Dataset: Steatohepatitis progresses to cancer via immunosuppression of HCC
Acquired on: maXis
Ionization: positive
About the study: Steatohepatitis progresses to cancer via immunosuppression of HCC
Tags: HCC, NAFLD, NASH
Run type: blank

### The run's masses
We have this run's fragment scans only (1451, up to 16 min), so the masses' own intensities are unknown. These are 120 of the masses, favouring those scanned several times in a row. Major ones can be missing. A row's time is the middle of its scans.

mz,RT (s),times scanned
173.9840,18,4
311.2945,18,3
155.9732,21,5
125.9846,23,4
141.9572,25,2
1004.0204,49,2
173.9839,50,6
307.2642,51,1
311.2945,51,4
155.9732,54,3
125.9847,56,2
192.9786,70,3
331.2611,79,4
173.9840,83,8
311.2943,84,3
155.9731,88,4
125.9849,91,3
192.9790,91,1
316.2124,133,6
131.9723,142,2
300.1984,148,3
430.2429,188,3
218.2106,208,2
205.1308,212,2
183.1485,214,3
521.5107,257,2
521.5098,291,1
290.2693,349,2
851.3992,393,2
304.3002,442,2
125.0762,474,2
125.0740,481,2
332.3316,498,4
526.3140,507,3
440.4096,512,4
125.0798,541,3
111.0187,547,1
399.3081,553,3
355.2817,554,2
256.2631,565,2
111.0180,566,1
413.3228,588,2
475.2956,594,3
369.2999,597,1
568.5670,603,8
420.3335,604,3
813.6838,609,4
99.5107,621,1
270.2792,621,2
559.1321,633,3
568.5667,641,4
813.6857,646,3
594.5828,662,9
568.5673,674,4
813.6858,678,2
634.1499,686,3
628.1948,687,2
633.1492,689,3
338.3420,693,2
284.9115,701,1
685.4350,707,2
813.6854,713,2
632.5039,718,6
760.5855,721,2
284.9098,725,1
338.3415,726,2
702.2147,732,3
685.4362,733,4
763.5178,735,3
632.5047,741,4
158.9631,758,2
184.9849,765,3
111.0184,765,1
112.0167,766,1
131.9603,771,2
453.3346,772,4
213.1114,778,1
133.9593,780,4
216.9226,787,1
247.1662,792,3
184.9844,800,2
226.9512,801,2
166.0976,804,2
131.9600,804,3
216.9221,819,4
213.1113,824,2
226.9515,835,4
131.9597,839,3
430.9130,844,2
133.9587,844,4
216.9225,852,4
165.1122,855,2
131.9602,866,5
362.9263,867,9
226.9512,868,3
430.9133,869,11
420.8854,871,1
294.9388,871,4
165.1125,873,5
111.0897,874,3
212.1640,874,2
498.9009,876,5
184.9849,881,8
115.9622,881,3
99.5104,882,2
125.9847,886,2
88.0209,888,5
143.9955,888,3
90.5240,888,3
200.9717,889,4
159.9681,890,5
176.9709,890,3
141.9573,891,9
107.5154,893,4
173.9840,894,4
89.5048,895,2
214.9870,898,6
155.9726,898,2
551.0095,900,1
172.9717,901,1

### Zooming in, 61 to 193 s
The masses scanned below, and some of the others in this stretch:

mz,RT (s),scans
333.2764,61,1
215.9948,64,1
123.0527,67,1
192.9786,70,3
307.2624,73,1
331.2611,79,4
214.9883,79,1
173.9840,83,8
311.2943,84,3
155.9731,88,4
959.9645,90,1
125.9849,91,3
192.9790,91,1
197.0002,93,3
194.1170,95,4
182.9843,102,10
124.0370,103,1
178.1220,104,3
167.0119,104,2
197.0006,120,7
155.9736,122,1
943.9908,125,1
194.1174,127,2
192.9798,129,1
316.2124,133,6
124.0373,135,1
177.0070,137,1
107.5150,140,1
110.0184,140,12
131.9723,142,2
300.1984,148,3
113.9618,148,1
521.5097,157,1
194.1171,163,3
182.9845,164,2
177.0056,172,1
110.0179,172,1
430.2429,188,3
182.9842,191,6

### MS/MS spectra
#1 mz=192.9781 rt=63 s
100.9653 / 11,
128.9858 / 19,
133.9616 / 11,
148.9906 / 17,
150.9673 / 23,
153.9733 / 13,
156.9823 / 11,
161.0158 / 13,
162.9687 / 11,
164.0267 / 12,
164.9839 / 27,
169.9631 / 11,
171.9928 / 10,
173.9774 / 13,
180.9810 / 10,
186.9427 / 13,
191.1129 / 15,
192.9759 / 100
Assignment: Precursor loses CO to 164.9839, CH2O to 162.9687, C2H2O to 150.9673.

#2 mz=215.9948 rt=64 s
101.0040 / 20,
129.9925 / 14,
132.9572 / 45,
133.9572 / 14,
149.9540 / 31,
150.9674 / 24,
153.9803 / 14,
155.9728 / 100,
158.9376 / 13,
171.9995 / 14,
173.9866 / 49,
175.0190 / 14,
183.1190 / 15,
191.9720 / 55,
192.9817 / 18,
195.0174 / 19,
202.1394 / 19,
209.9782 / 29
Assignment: Reads as inorganic or metal-containing ion. This scan alone may not settle the call.

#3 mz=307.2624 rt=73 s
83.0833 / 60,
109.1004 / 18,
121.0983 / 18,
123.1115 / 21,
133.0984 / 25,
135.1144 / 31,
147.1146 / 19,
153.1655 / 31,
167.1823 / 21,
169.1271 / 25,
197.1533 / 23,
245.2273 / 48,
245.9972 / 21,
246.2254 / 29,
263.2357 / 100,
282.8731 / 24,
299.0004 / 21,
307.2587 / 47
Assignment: Ion formula probably C20H35O2+. Some main peaks are unassigned, so the spectrum may be mixed.

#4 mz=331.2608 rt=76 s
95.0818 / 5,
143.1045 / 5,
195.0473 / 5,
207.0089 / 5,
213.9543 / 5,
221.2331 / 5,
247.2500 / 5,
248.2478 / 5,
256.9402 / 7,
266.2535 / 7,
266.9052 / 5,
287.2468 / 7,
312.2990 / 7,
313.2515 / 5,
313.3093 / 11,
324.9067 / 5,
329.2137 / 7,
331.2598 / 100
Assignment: Composition C20H36NaO2+; not identified further. Another ion of the same compound would help confirm this.

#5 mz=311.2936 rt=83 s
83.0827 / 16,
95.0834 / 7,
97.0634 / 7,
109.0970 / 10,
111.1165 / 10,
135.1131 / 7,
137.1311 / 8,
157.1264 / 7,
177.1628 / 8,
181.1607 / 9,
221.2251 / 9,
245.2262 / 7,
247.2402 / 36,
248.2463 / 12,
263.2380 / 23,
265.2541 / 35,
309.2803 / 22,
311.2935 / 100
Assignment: Likely the lipid FA 18:1 ethyl ester (C20H38O2, [M+H]+).
Assigned peaks: m/z 97.0634 C6H9O+ | m/z 111.1165 C8H15+ | m/z 137.1311 C10H17+ (C10H22O2 lost) | m/z 221.2251 C16H29+ (C4H10O2 lost) | m/z 245.2262 C18H29+ | m/z 247.2402 C18H31+ | m/z 263.2380 C18H31O+ | m/z 265.2541 C18H33O+ (C2H6O lost) | m/z 311.2935 C20H39O2+ precursor

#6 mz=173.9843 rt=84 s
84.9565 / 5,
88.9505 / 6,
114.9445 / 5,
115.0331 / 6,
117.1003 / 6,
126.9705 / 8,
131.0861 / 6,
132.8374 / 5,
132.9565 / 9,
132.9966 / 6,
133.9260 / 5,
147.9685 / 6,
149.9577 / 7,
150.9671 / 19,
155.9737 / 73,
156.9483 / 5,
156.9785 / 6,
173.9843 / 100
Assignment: Reads as inorganic or metal-containing ion. This scan alone may not settle the call.

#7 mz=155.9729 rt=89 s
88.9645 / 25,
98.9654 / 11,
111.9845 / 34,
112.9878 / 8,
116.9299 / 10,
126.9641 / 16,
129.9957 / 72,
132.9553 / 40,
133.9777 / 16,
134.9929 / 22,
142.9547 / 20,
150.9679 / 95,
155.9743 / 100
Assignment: Reads as inorganic or metal-containing ion.

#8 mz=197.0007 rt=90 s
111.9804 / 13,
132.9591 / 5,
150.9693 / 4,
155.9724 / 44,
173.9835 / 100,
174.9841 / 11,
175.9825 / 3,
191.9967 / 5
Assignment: Reads as inorganic or metal-containing ion.

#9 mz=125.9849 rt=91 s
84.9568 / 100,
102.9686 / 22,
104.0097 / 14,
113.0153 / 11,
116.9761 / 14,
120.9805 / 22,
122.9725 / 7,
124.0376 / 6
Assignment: Reads as calcium adduct ion (CaC3H4NO2+).

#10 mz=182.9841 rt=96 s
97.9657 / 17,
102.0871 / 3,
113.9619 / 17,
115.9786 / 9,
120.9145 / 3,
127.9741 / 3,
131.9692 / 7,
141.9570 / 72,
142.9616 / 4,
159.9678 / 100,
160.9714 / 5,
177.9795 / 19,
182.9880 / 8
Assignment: Reads as inorganic or metal-containing ion.

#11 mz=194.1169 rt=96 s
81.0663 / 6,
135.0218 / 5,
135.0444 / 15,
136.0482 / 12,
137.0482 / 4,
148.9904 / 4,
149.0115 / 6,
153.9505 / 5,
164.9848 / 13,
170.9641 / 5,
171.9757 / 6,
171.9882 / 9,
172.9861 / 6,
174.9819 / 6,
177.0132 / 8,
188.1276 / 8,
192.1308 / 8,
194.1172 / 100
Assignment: Ion formula probably C11H16NO2+. This scan alone may not settle the call.

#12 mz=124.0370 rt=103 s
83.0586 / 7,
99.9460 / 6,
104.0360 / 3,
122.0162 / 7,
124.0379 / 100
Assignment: Reads as inorganic or metal-containing ion. This scan alone may not settle the call.

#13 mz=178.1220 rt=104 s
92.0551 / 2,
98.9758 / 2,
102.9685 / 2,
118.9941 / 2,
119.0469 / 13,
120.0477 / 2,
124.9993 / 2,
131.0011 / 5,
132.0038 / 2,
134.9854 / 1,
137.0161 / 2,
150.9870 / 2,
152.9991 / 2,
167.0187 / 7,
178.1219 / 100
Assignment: Composition C11H16NO+; not identified further. This scan alone may not settle the call.

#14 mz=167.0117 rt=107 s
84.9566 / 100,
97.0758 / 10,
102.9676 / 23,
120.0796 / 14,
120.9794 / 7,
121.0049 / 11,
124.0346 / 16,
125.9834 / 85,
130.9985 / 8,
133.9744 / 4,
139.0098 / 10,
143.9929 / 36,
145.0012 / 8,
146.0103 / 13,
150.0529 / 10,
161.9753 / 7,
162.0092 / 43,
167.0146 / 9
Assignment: Reads as inorganic or metal-containing ion.

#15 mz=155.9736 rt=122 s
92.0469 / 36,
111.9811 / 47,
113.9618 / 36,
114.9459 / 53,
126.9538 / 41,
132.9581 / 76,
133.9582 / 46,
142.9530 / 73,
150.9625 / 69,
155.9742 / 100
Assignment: Reads as inorganic or metal-containing ion. This scan alone may not settle the call.

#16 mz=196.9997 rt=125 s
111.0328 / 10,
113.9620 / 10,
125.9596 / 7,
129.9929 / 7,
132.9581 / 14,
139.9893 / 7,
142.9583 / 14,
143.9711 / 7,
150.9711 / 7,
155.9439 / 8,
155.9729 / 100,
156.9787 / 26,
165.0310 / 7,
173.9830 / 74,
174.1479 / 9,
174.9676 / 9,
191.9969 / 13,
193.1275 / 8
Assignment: Reads as inorganic or metal-containing ion.

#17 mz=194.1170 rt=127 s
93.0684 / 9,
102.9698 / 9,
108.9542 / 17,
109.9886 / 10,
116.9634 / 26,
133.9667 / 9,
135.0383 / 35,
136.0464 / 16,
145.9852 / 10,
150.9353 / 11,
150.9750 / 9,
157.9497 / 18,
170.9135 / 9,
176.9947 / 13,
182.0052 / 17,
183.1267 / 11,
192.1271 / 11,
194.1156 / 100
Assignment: Composition C11H16NO2+; not identified further. This scan alone may not settle the call. Some main peaks are unassigned, so the spectrum may be mixed.

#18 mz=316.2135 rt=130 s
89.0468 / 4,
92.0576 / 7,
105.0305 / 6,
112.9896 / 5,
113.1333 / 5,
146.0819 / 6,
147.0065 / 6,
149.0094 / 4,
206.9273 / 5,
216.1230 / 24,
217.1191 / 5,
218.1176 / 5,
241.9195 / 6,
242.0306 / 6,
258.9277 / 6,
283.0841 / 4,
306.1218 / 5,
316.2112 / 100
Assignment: Composition C16H30NO5+; not identified further. This scan alone may not settle the call.

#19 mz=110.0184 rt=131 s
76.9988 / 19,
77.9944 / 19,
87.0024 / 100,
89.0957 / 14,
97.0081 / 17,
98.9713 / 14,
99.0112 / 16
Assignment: Reads as inorganic or metal-containing ion. This scan alone may not settle the call.

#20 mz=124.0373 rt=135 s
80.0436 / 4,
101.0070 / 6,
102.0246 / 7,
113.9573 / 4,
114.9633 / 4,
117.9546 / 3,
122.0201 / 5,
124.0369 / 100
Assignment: Reads as inorganic or metal-containing ion. This scan alone may not settle the call.

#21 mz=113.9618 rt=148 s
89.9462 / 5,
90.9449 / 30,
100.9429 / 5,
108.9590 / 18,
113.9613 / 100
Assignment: Reads as inorganic or metal-containing ion.

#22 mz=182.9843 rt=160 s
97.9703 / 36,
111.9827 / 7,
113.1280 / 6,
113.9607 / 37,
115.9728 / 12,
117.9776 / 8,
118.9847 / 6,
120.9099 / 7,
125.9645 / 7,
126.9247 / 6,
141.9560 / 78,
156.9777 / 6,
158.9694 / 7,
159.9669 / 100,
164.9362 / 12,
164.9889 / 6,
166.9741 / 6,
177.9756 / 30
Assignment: Reads as inorganic or metal-containing ion.

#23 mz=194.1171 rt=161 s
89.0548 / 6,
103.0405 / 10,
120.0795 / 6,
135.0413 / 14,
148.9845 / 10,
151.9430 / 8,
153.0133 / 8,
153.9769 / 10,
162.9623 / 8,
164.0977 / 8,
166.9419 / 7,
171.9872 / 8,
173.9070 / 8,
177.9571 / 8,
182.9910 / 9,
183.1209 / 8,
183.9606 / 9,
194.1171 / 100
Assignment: Ion formula probably C11H16NO2+. This scan alone may not settle the call.

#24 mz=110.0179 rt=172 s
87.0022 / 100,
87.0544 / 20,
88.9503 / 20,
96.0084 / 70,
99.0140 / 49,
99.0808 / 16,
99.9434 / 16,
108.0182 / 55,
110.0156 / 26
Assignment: Reads as magnesium adduct ion (MgC2H7O2Na+). This scan alone may not settle the call.

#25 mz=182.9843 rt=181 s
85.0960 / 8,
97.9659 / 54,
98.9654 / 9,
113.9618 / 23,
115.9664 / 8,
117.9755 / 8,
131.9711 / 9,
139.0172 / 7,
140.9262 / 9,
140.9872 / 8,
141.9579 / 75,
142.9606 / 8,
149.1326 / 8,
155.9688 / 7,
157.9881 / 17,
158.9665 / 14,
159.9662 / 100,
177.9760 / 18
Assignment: Reads as inorganic or metal-containing ion.

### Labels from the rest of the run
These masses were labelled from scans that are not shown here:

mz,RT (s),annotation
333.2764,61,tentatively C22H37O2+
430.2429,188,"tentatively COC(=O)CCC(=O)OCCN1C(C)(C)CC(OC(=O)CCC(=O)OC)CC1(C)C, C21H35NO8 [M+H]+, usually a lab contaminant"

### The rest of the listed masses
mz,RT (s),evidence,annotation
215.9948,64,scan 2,probably an inorganic or metal-containing ion
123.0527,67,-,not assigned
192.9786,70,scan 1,not assigned
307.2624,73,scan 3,tentatively C20H35O2+ (the spectrum may be mixed)
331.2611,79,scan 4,probably C20H36NaO2+
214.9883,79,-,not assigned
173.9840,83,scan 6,probably an inorganic or metal-containing ion
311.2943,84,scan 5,"likely FA 18:1 ethyl ester, C20H38O2 [M+H]+"
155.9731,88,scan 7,probably an inorganic or metal-containing ion
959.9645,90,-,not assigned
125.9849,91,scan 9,probably a calcium adduct ion
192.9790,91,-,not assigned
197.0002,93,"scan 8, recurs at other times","probably an inorganic or metal-containing ion (perhaps background, or a peak's tail)"
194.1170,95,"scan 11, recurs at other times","tentatively C11H16NO2+ (perhaps background, or a peak's tail)"
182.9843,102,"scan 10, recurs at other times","probably an inorganic or metal-containing ion (perhaps background, or a peak's tail)"
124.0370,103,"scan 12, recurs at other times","probably an inorganic or metal-containing ion (perhaps background, or a peak's tail)"
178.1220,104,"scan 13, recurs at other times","probably C11H16NO+ (perhaps background, or a peak's tail)"
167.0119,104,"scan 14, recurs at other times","probably an inorganic or metal-containing ion (perhaps background, or a peak's tail)"
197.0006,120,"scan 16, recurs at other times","probably an inorganic or metal-containing ion (perhaps background, or a peak's tail)"
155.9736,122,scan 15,probably an inorganic or metal-containing ion
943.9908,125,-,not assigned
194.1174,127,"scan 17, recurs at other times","probably C11H16NO2+ (the spectrum may be mixed) (perhaps background, or a peak's tail)"
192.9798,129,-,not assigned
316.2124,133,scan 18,probably C16H30NO5+
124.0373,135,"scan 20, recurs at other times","probably an inorganic or metal-containing ion (perhaps background, or a peak's tail)"
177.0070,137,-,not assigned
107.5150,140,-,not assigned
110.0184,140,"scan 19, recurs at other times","probably an inorganic or metal-containing ion (perhaps background, or a peak's tail)"
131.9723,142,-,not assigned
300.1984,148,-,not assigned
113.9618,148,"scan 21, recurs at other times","probably an inorganic or metal-containing ion (perhaps background, or a peak's tail)"
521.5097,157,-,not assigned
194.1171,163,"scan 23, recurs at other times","tentatively C11H16NO2+ (perhaps background, or a peak's tail)"
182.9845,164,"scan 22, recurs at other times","probably an inorganic or metal-containing ion (perhaps background, or a peak's tail)"
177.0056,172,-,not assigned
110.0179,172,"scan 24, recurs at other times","probably a magnesium adduct ion (perhaps background, or a peak's tail)"
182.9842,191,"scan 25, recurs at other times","probably an inorganic or metal-containing ion (perhaps background, or a peak's tail)"